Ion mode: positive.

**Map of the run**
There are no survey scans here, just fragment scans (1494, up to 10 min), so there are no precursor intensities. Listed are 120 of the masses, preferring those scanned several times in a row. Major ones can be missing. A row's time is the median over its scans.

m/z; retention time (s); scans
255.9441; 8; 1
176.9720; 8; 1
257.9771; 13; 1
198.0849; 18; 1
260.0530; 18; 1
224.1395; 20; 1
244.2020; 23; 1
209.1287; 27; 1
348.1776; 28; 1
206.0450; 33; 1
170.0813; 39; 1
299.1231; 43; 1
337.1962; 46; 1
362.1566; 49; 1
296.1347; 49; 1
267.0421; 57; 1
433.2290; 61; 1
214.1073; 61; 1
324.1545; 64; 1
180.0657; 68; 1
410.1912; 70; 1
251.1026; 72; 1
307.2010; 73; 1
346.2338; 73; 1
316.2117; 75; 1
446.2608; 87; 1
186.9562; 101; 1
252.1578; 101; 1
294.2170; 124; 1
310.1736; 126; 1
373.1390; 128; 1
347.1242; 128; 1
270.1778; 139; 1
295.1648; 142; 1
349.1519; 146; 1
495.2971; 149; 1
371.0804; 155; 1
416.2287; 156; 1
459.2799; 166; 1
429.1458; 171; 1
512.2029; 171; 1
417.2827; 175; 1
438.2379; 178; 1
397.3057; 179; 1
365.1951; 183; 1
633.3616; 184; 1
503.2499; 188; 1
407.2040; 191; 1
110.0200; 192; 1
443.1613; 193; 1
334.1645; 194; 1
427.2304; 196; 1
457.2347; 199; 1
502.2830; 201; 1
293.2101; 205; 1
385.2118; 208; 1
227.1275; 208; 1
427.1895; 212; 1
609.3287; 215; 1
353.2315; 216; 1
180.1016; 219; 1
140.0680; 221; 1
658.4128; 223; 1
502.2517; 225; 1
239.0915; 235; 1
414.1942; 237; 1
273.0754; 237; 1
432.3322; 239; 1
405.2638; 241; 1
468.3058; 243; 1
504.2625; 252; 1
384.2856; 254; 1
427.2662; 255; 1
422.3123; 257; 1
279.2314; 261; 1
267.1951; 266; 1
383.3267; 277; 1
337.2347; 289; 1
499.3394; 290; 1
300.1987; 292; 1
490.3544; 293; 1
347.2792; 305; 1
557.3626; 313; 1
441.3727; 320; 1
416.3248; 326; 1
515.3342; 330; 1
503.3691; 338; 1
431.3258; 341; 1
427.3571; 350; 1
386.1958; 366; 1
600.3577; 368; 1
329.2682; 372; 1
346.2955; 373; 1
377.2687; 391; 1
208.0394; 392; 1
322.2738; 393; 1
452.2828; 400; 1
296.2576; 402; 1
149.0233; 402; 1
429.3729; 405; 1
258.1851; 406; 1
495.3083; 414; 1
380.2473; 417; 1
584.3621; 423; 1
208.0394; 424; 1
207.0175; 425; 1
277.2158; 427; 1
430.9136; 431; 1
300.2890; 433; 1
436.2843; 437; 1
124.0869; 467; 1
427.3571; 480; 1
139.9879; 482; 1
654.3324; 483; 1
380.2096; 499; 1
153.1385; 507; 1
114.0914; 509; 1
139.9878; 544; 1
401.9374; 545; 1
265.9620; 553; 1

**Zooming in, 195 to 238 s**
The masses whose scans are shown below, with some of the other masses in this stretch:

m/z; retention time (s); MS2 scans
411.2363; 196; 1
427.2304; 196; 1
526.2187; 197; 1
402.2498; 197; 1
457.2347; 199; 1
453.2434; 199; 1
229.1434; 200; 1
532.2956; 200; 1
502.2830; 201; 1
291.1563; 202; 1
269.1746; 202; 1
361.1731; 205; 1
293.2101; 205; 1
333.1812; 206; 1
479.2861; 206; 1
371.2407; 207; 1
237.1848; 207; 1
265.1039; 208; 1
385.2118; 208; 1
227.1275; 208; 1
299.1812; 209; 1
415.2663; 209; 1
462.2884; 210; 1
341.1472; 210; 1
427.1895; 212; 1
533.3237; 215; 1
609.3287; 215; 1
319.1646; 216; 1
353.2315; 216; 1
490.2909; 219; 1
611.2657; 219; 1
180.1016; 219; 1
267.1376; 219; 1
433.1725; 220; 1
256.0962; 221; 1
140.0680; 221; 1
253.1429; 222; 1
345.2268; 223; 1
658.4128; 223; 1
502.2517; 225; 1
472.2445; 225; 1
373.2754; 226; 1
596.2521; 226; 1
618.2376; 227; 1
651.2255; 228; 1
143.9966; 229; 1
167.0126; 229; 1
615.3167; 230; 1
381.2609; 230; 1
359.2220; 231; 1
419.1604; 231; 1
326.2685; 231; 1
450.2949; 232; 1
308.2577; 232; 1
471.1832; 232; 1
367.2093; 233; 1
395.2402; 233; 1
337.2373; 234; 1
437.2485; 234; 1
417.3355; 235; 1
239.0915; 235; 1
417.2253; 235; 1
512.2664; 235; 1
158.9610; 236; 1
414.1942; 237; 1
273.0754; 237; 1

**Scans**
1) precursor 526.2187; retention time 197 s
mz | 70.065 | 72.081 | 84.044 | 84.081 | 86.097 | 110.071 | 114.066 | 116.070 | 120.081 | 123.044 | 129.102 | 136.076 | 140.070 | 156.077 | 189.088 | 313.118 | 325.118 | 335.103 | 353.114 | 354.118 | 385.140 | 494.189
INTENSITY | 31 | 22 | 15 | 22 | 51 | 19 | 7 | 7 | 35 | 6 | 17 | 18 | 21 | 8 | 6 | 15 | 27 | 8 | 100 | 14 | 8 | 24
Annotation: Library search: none. Tentative formulas, best first: C27H32N3O8+, score 0.10. By mass alone: 156.077 C6H10N3O2+, 136.076 C8H10NO+, 129.102 C6H13N2O+, 123.044 C7H7O2+, 120.081 C8H10N+, 116.070 C5H10NO2+, 114.066 C4H8N3O+, 110.071 C5H8N3+, 86.097 C5H12N+, 84.081 C5H10N+, 84.044 C4H6NO+, 72.081 C4H10N+, 70.065 C4H8N+. Possible markers: 136.076 (tyrosine immonium), 120.081 (phenylalanine immonium), 110.071 (histidine immonium).

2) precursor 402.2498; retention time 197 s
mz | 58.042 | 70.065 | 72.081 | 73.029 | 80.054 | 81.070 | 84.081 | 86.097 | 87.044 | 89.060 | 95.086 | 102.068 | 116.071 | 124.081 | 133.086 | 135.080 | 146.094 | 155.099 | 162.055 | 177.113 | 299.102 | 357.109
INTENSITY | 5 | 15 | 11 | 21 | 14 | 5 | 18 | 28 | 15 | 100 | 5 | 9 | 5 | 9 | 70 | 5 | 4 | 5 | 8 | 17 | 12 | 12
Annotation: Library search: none. Tentative formulas, best first: C20H36NO7+, score 0.27. By mass alone: 133.086 C6H13O3+, 89.060 C4H9O2+, 87.044 C4H7O2+, 86.097 C5H12N+, 84.081 C5H10N+, 73.029 C3H5O2+, 72.081 C4H10N+, 70.065 C4H8N+. Possible markers: 133.086 (polyethylene glycol unit), 89.060 (polyethylene glycol unit), 86.097 (leucine or isoleucine immonium).

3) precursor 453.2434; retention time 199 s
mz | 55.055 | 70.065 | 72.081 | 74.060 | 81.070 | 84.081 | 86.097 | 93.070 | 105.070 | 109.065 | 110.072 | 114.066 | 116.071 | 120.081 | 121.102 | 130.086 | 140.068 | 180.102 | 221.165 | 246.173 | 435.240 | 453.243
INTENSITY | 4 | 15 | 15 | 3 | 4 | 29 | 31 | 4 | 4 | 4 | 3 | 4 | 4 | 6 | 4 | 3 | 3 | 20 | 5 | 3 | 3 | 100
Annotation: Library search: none. No confident formula. By mass alone: 121.102 C9H13+, 120.081 C8H10N+, 116.071 C5H10NO2+, 114.066 C4H8N3O+, 109.065 C7H9O+, 105.070 C8H9+, 93.070 C7H9+, 86.097 C5H12N+, 84.081 C5H10N+, 81.070 C6H9+, 74.060 C3H8NO+, 72.081 C4H10N+, 70.065 C4H8N+, 55.055 C4H7+. Possible markers: 120.081 (phenylalanine immonium), 86.097 (leucine or isoleucine immonium), 84.081 (lysine or pipecolate immonium).

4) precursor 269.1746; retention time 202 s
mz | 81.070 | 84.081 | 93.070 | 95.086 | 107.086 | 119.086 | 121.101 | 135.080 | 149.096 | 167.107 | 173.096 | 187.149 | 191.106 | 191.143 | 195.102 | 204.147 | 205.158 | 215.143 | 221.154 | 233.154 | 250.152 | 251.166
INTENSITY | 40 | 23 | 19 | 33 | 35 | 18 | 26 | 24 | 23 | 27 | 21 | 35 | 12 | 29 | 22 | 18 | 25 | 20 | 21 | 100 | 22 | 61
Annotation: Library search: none. No confident formula. Mass differences fit 2 H2O to 233.154, 3 H2O to 215.143, CH2O2 + H2O to 205.158. By mass alone: 149.096 C10H13O+, 121.101 C9H13+, 119.086 C9H11+, 107.086 C8H11+, 95.086 C7H11+, 93.070 C7H9+, 84.081 C5H10N+, 81.070 C6H9+. Possible markers: 84.081 (lysine or pipecolate immonium).

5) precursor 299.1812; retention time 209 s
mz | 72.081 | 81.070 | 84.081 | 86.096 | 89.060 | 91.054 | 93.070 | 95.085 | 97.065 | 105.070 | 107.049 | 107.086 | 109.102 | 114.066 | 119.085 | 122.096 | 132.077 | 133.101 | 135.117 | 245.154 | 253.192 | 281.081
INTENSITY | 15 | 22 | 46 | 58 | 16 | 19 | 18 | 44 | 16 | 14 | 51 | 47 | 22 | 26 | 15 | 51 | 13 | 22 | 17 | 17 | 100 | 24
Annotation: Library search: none. No confident formula. By mass alone: 135.117 C10H15+, 133.101 C10H13+, 119.085 C9H11+, 114.066 C4H8N3O+, 109.102 C8H13+, 107.086 C8H11+, 105.070 C8H9+, 97.065 C6H9O+, 95.085 C7H11+, 93.070 C7H9+, 91.054 C7H7+, 89.060 C4H9O2+, 86.096 C5H12N+, 84.081 C5H10N+, 81.070 C6H9+, 72.081 C4H10N+. Possible markers: 91.054 (benzyl or tropylium), 89.060 (polyethylene glycol unit), 86.096 (leucine or isoleucine immonium).

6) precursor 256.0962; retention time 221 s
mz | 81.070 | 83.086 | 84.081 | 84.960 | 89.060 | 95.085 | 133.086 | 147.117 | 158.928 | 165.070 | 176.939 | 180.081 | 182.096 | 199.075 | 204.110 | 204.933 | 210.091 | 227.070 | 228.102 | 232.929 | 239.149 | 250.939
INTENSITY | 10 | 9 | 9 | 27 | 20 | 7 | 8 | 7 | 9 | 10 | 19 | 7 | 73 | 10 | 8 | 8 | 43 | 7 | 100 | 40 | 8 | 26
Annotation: Tentative composition C15H14NO3+. Confidence 0.65.
Peak formulas, by exact mass: 81.070 C6H9+ loss of C9H5NO3; 165.070 C13H9+ loss of C2H5NO3; 180.081 C13H10N+ loss of C2H4O3; 182.096 C13H12N+ loss of C2H2O3; 199.075 C13H11O2+ loss of C2H3NO; 210.091 C14H12NO+ loss of CH2O2; 227.070 C14H11O3+ loss of CH3N; 228.102 C14H14NO2+ loss of CO

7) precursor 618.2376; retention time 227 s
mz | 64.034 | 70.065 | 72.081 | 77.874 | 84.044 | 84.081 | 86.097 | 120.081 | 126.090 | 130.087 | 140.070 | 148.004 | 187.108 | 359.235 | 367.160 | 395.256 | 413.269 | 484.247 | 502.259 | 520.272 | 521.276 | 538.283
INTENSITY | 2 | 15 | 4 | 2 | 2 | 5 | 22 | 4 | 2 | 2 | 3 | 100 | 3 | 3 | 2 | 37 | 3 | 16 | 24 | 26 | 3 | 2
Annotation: [M+Na]+ of C26H45NO10S2; a weak lead is 3-Sulfocholyltaurine, CC(CCC(=O)NCCS(=O)(=O)O)C1CCC2C3C(O)CC4CC(OS(=O)(=O)O)CCC4(C)C3CC(O)C12C or something close to it. Confidence 0.51. Class: Steroids and steroid derivatives.
Peak formulas, by exact mass: 70.065 C4H8N+; 84.081 C5H10N+; 86.097 C5H12N+; 120.081 C8H10N+; 520.272 C26H43NNaO6S+ loss of H2O4S
Possible structures for C26H45NO10S2 [M+Na]+ (probability): 3-Sulfocholyltaurine, CC(CCC(=O)NCCS(=O)(=O)O)C1CCC2C3C(O)CC4CC(OS(=O)(=O)O)CCC4(C)C3CC(O)C12C 13%; CC(CCC(=O)NCCS(=O)(=O)O)C1CCC2C3C(OS(=O)(=O)O)CC4CC(O)CCC4(C)C3CC(O)C12C 9%; CC(CCC(=O)NCCS(=O)(=O)O)C1CCC2C3C(OS(=O)(=O)O)C(O)C4CC(O)CCC4(C)C3CCC12C 7%; none of these 71%

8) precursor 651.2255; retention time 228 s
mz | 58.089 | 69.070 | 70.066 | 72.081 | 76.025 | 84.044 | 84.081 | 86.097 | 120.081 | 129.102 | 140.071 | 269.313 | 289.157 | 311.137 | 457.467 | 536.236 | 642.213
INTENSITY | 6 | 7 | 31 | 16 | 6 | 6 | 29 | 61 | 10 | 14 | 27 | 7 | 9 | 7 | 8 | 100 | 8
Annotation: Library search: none. No confident formula. By mass alone: 140.071 C7H10NO2+, 120.081 C8H10N+, 86.097 C5H12N+, 84.081 C5H10N+, 84.044 C4H6NO+, 72.081 C4H10N+, 70.066 C4H8N+, 69.070 C5H9+. Possible markers: 86.097 (leucine or isoleucine immonium), 84.081 (lysine or pipecolate immonium), 70.066 (proline immonium).

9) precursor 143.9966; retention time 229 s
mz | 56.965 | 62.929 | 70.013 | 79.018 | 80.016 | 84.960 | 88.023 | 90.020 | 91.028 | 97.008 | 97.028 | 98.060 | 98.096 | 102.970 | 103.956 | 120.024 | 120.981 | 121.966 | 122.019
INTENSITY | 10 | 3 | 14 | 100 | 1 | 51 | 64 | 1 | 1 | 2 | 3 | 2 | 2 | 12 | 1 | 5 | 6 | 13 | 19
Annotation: Reads as inorganic or metal-containing ion. This scan alone may not settle the call. Confidence 0.78.

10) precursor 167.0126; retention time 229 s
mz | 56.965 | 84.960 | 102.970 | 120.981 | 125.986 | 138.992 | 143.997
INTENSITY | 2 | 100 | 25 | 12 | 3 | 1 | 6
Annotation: Reads as inorganic or metal-containing ion. Confidence 0.80.

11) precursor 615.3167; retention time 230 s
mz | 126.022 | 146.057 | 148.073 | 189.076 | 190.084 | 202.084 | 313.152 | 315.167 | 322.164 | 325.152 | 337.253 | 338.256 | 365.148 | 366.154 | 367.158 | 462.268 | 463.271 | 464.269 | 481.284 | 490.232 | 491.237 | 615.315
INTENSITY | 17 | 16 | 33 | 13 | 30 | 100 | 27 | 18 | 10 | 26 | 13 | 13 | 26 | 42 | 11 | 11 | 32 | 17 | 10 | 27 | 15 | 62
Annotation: Tentatively Urobilinogen, CCC1=C(C)C(Cc2[nH]c(Cc3[nH]c(CC4NC(=O)C(C)=C4CC)c(C)c3CCC(=O)O)c(CCC(=O)O)c2C)NC1=O (C33H44N4O6, [M+Na]+). Confidence 0.61. Class: Tetrapyrroles and derivatives.
Peak formulas, by exact mass: 146.057 C7H9NNaO+; 148.073 C7H11NNaO+; 189.076 C8H13O5+; 190.084 C9H13NNaO2+; 202.084 C10H13NNaO2+; 337.253 C24H33O+; 338.256 C20H33N3Na+; 365.148 C19H22N2NaO4+; 366.154 C16H22N4O6+•; 462.268 C32H34N2O+•; 490.232 C26H33N3NaO5+ loss of C7H11NO; 615.315 precursor
Possible structures for C33H44N4O6 [M+Na]+ (probability): Urobilinogen, CCC1=C(C)C(Cc2[nH]c(Cc3[nH]c(CC4NC(=O)C(C)=C4CC)c(C)c3CCC(=O)O)c(CCC(=O)O)c2C)NC1=O 61%; CCC1=C(C)C(Cc2[nH]c(Cc3[nH]c(CC4NC(=O)C(CC)=C4C)c(C)c3CCC(=O)O)c(CCC(=O)O)c2C)NC1=O 4%; none of these 35%

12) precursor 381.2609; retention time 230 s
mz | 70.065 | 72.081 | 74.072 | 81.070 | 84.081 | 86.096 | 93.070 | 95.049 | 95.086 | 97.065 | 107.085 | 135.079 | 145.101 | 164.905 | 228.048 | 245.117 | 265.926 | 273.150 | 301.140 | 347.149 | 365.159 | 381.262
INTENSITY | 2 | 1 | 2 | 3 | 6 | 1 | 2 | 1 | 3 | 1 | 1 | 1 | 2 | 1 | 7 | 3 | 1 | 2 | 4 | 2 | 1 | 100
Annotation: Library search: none. No confident formula. By mass alone: 145.101 C11H13+, 107.085 C8H11+, 95.086 C7H11+, 95.049 C6H7O+, 93.070 C7H9+, 86.096 C5H12N+, 84.081 C5H10N+, 81.070 C6H9+, 74.072 C2H8N3+, 72.081 C4H10N+, 70.065 C4H8N+. Possible markers: 86.096 (leucine or isoleucine immonium), 84.081 (lysine or pipecolate immonium), 70.065 (proline immonium).

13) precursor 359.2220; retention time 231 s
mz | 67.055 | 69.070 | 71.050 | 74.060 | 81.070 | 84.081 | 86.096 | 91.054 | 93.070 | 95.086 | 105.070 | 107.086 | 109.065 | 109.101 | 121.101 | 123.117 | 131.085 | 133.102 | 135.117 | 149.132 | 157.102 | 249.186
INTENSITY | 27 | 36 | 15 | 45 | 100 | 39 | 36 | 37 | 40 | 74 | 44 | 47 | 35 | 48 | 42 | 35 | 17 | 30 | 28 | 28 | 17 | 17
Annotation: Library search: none. No confident formula. By mass alone: 149.132 C11H17+, 135.117 C10H15+, 133.102 C10H13+, 131.085 C10H11+, 123.117 C9H15+, 121.101 C9H13+, 109.101 C8H13+, 109.065 C7H9O+, 107.086 C8H11+, 105.070 C8H9+, 95.086 C7H11+, 93.070 C7H9+, 91.054 C7H7+, 86.096 C5H12N+, 84.081 C5H10N+, 81.070 C6H9+, 74.060 C3H8NO+, 71.050 C4H7O+, 69.070 C5H9+, 67.055 C5H7+. Possible markers: 91.054 (benzyl or tropylium), 86.096 (leucine or isoleucine immonium), 84.081 (lysine or pipecolate immonium).

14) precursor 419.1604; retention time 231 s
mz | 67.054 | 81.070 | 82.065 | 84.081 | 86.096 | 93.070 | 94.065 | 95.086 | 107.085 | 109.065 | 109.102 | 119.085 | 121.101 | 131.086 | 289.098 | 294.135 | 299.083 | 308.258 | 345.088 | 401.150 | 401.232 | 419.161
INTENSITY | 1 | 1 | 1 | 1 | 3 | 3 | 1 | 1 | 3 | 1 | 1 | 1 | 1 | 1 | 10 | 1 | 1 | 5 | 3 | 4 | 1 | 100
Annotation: Ion C19H28N2NaO5S+, likely [M+Na]+ of C19H28N2O5S; structure open. This scan alone may not settle the call. Confidence 0.88.
Peak formulas, by exact mass: 67.054 C5H7+; 81.070 C6H9+; 82.065 C5H8N+; 84.081 C5H10N+; 86.096 C5H12N+; 93.070 C7H9+; 94.065 C6H8N+; 95.086 C7H11+; 107.085 C8H11+; 109.065 C7H9O+; 109.102 C8H13+; 119.085 C9H11+; 121.101 C9H13+; 131.086 C10H11+; 289.098 C13H18N2NaO2S+ loss of C6H10O3; 294.135 C15H20NO5+ loss of C4H8NNaS; 299.083 C14H16N2NaO2S+ loss of C5H12O3; 345.088 C15H18N2NaO4S+ loss of C4H10O; 401.150 C19H26N2NaO4S+ loss of H2O; 419.161 precursor
Possible structures for C19H28N2O5S [M+Na]+ (probability): CC(C)(CO)C(O)C(=O)NCCC(=O)NCCSC(=O)Cc1ccccc1 (in silico) 17%; none of these 83%

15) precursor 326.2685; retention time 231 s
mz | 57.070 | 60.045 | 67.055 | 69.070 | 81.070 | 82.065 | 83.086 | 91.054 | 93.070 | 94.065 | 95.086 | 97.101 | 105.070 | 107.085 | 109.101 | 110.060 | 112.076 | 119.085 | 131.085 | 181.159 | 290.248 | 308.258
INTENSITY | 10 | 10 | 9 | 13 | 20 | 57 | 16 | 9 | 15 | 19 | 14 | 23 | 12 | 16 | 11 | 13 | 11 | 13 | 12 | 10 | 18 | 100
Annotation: Tentatively the lipid SPB 19:3;O3 (C19H35NO3, [M+H]+). Confidence 0.74.
Peak formulas, by exact mass: 57.070 C4H9+; 60.045 C2H6NO+; 67.055 C5H7+; 69.070 C5H9+; 81.070 C6H9+; 82.065 C5H8N+; 83.086 C6H11+; 91.054 C7H7+; 93.070 C7H9+; 94.065 C6H8N+; 95.086 C7H11+; 97.101 C7H13+; 105.070 C8H9+; 107.085 C8H11+; 109.101 C8H13+; 110.060 C6H8NO+; 112.076 C6H10NO+; 119.085 C9H11+; 131.085 C10H11+; 181.159 C12H21O+ loss of C7H15NO2; 290.248 C19H32NO+ loss of 2 H2O; 308.258 C19H34NO2+ loss of H2O

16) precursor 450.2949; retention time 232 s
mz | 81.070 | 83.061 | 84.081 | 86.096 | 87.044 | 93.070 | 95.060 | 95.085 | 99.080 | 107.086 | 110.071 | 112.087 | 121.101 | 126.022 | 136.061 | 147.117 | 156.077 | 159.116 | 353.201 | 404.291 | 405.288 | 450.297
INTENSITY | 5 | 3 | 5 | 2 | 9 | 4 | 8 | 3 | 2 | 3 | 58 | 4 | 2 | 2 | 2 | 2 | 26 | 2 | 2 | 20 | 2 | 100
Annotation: Ion C24H40N3O5+, likely [M+H]+ of C24H39N3O5; structure open. Confidence 0.75.
Peak formulas, by exact mass: 81.070 C6H9+; 83.061 C4H7N2+; 84.081 C5H10N+; 87.044 C4H7O2+; 93.070 C7H9+; 95.060 C5H7N2+; 95.085 C7H11+; 107.086 C8H11+; 110.071 C5H8N3+; 112.087 C5H10N3+; 156.077 C6H10N3O2+; 404.291 C23H38N3O3+ loss of CH2O2; 450.297 precursor

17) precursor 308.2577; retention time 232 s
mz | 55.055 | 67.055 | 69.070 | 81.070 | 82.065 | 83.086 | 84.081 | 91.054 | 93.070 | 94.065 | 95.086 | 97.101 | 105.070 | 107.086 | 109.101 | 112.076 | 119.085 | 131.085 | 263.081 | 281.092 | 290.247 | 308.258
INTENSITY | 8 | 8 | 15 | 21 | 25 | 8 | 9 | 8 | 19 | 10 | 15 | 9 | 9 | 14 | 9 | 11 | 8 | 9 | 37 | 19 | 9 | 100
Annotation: Appears at about the same time as scan 15, and the two masses fit one molecule, C19H35NO3, as [M+H]+ there and [M+H-H2O]+ here. So this ion is probably C19H34NO2+.
Peak formulas, by exact mass: 55.055 C4H7+; 67.055 C5H7+; 69.070 C5H9+; 81.070 C6H9+; 83.086 C6H11+; 91.054 C7H7+; 93.070 C7H9+; 95.086 C7H11+; 97.101 C7H13+; 105.070 C8H9+; 107.086 C8H11+; 109.101 C8H13+ loss of C11H21NO2; 119.085 C9H11+ loss of C10H23NO2; 131.085 C10H11+; 290.247 C19H32NO+ loss of H2O; 308.258 precursor

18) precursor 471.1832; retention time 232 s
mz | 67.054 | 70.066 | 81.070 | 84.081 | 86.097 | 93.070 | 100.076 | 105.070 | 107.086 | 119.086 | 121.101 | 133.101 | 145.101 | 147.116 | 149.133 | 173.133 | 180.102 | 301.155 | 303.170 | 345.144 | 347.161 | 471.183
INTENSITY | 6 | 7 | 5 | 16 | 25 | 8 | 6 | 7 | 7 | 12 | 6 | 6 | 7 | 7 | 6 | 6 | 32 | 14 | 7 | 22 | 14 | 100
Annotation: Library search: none. No confident formula. By mass alone: 173.133 C13H17+, 149.133 C11H17+, 145.101 C11H13+, 133.101 C10H13+, 121.101 C9H13+, 119.086 C9H11+, 107.086 C8H11+, 105.070 C8H9+, 100.076 C5H10NO+, 93.070 C7H9+, 86.097 C5H12N+, 84.081 C5H10N+, 81.070 C6H9+, 70.066 C4H8N+, 67.054 C5H7+. Possible markers: 86.097 (leucine or isoleucine immonium), 84.081 (lysine or pipecolate immonium), 70.066 (proline immonium).

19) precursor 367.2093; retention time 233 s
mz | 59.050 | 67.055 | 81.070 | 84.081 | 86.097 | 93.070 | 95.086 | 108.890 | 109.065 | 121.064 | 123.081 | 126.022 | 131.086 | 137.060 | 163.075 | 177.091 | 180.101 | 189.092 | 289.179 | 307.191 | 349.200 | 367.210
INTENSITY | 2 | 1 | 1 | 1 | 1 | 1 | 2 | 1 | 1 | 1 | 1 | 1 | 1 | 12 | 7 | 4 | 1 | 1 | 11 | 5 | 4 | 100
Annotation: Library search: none. No confident formula. Mass differences fit H2O to 349.200. By mass alone: 131.086 C10H11+, 123.081 C8H11O+, 109.065 C7H9O+, 95.086 C7H11+, 93.070 C7H9+, 86.097 C5H12N+, 84.081 C5H10N+, 81.070 C6H9+, 67.055 C5H7+, 59.050 C3H7O+.

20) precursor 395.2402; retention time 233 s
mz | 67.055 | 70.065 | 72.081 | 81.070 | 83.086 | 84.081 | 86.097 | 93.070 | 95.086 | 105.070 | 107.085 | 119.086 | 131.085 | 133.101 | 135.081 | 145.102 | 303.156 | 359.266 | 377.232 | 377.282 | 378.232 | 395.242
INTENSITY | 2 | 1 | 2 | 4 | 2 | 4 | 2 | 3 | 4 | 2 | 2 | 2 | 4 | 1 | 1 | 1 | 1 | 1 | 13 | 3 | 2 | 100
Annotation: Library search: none. No confident formula. By mass alone: 145.102 C11H13+, 135.081 C9H11O+, 133.101 C10H13+, 131.085 C10H11+, 119.086 C9H11+, 107.085 C8H11+, 105.070 C8H9+, 95.086 C7H11+, 93.070 C7H9+, 86.097 C5H12N+, 84.081 C5H10N+, 83.086 C6H11+, 81.070 C6H9+, 72.081 C4H10N+, 70.065 C4H8N+, 67.055 C5H7+. Possible markers: 84.081 (lysine or pipecolate immonium).

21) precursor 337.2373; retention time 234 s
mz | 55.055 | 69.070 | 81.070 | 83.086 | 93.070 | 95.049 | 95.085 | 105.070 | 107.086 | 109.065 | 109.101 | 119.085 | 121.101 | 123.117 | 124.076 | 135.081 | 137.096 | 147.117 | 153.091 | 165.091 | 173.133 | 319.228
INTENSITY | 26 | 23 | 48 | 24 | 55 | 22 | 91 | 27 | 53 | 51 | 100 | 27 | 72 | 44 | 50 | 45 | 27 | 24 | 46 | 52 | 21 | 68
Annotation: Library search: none. No confident formula. Mass differences fit H2O to 319.228. By mass alone: 173.133 C13H17+, 147.117 C11H15+, 137.096 C9H13O+, 135.081 C9H11O+, 124.076 C7H10NO+, 123.117 C9H15+, 121.101 C9H13+, 119.085 C9H11+, 109.101 C8H13+, 109.065 C7H9O+, 107.086 C8H11+, 105.070 C8H9+, 95.085 C7H11+, 95.049 C6H7O+, 93.070 C7H9+, 83.086 C6H11+, 81.070 C6H9+, 69.070 C5H9+, 55.055 C4H7+.

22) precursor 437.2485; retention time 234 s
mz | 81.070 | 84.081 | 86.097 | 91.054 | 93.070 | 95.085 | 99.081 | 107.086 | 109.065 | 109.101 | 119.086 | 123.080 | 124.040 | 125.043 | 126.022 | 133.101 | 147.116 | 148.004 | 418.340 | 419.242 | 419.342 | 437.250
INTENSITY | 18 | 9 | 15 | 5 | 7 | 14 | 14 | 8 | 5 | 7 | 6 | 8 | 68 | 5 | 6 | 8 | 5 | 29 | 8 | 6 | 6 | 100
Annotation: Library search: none. No confident formula. By mass alone: 133.101 C10H13+, 124.040 C6H6NO2+, 119.086 C9H11+, 109.101 C8H13+, 109.065 C7H9O+, 107.086 C8H11+, 99.081 C6H11O+, 95.085 C7H11+, 93.070 C7H9+, 91.054 C7H7+, 86.097 C5H12N+, 84.081 C5H10N+, 81.070 C6H9+. Possible markers: 86.097 (leucine or isoleucine immonium).

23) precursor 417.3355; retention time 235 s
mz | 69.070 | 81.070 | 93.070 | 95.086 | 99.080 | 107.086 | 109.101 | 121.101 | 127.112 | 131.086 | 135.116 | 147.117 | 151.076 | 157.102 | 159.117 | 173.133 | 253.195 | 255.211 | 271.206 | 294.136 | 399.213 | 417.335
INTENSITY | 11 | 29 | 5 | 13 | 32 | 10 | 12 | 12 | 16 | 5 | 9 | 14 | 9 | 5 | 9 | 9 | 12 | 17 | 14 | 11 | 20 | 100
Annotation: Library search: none. No confident formula. By mass alone: 173.133 C13H17+, 159.117 C12H15+, 151.076 C9H11O2+, 147.117 C11H15+, 135.116 C10H15+, 131.086 C10H11+, 127.112 C8H15O+, 121.101 C9H13+, 109.101 C8H13+, 107.086 C8H11+, 99.080 C6H11O+, 95.086 C7H11+, 93.070 C7H9+, 81.070 C6H9+, 69.070 C5H9+.

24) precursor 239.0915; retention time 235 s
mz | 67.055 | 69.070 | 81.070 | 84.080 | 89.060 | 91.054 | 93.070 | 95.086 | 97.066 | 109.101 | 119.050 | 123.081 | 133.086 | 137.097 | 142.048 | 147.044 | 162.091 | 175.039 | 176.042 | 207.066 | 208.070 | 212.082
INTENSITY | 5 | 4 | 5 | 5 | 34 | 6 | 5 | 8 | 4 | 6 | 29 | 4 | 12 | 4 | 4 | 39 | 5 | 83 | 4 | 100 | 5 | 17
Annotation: Likely Methyl sinapate, COC(=O)C=Cc1cc(OC)c(O)c(OC)c1 (C12H14O5, [M+H]+). Confidence 0.73. Class: Cinnamic acids and derivatives.
Peak formulas, by exact mass: 67.055 C5H7+ loss of C7H8O5; 81.070 C6H9+ loss of C6H6O5; 89.060 C4H9O2+ loss of C8H6O3; 91.054 C7H7+ benzyl/tropylium; 93.070 C7H9+ loss of C5H6O5; 95.086 C7H11+ loss of C5H4O5; 109.101 C8H13+ loss of C4H2O5; 119.050 C8H7O+ loss of C4H8O4; 123.081 C8H11O+ loss of C4H4O4; 147.044 C9H7O2+ coumaroyl acylium; 175.039 C10H7O3+; 207.066 C11H11O4+ loss of CH4O
Possible structures for C12H14O5 [M+H]+ (probability): Methyl sinapate, COC(=O)C=Cc1cc(OC)c(O)c(OC)c1 73%; methyl 5-hydroxy-4-methoxy-2-(1-methoxyethenyl)benzoate, C=C(OC)c1cc(OC)c(O)cc1C(=O)OC 7%; none of these 20%

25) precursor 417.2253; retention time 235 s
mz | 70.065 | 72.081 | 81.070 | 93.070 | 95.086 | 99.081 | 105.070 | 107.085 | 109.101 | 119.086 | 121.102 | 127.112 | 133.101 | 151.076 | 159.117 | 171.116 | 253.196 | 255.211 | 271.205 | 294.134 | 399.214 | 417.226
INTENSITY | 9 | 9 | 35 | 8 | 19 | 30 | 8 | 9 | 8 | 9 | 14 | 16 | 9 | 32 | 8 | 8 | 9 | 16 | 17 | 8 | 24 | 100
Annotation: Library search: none. No confident formula. Mass differences fit H2O to 399.214. By mass alone: 159.117 C12H15+, 133.101 C10H13+, 127.112 C8H15O+, 121.102 C9H13+, 119.086 C9H11+, 109.101 C8H13+, 107.085 C8H11+, 105.070 C8H9+, 99.081 C6H11O+, 95.086 C7H11+, 93.070 C7H9+, 81.070 C6H9+, 72.081 C4H10N+, 70.065 C4H8N+. Possible markers: 70.065 (proline immonium).

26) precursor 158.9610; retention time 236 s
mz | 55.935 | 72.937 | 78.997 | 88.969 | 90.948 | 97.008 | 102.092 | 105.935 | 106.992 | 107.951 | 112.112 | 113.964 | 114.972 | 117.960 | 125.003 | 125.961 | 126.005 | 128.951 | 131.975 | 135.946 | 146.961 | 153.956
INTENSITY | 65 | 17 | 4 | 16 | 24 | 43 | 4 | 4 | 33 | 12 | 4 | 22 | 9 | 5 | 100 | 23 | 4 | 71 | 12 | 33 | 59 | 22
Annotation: Reads as inorganic or metal-containing ion. Confidence 0.80.

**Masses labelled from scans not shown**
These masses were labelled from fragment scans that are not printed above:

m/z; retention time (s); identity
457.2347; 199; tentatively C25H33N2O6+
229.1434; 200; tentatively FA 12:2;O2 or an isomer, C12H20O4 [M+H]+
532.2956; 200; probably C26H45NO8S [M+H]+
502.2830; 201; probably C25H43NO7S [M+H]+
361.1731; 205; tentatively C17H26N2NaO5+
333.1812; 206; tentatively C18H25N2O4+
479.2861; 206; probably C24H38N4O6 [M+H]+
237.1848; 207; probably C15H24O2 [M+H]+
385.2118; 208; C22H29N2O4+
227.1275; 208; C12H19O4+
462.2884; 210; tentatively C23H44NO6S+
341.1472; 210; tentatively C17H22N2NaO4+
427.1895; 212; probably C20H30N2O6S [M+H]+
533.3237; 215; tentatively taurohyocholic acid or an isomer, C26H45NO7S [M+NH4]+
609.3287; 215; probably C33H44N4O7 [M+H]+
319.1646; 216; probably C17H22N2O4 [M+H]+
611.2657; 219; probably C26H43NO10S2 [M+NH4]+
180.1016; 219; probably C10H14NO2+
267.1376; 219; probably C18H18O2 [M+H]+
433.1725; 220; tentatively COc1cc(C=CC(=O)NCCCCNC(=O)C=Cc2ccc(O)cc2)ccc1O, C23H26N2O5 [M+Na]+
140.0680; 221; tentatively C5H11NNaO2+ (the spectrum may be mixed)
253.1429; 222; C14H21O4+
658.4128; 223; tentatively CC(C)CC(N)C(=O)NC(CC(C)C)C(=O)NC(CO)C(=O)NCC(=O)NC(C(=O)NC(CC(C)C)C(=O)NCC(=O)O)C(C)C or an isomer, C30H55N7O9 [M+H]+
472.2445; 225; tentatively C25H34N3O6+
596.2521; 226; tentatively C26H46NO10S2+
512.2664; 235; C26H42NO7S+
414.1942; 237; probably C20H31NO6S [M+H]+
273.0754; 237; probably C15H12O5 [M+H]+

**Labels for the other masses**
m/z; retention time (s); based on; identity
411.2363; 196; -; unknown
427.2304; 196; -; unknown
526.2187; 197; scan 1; unknown
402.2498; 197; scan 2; unknown
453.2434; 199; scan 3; unknown
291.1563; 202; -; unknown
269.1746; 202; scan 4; unknown
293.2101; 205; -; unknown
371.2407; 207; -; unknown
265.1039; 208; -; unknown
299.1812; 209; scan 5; unknown
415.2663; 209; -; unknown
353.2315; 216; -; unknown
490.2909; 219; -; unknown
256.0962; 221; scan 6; tentatively C15H14NO3+
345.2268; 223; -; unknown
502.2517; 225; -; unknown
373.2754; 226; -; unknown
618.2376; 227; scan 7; tentatively 3-Sulfocholyltaurine or an isomer, C26H45NO10S2 [M+Na]+
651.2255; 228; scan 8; unknown
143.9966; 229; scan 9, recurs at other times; probably an inorganic or metal-containing ion (perhaps background, or a peak's tail)
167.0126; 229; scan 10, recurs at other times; probably an inorganic or metal-containing ion (perhaps background, or a peak's tail)
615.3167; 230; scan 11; tentatively Urobilinogen, C33H44N4O6 [M+Na]+
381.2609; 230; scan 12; unknown
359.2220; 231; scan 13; unknown
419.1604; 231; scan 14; probably C19H28N2O5S [M+Na]+
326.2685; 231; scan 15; tentatively SPB 19:3;O3, C19H35NO3 [M+H]+
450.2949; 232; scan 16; probably C24H39N3O5 [M+H]+
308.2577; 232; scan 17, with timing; probably [M+H-H2O]+ of the molecule that gives 326.2685 (tentatively SPB 19:3;O3)
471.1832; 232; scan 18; unknown
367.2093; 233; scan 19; unknown
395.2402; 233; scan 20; unknown
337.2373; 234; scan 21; unknown
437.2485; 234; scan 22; unknown
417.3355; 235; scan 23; unknown
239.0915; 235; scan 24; likely Methyl sinapate, C12H14O5 [M+H]+
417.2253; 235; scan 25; unknown
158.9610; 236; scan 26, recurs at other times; probably an inorganic or metal-containing ion (perhaps background, or a peak's tail)

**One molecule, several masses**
- At 231 s, 2 masses probably come from one molecule, tentatively SPB 19:3;O3 (C19H35NO3): 326.2685 [M+H]+ and 308.2577 [M+H-H2O]+.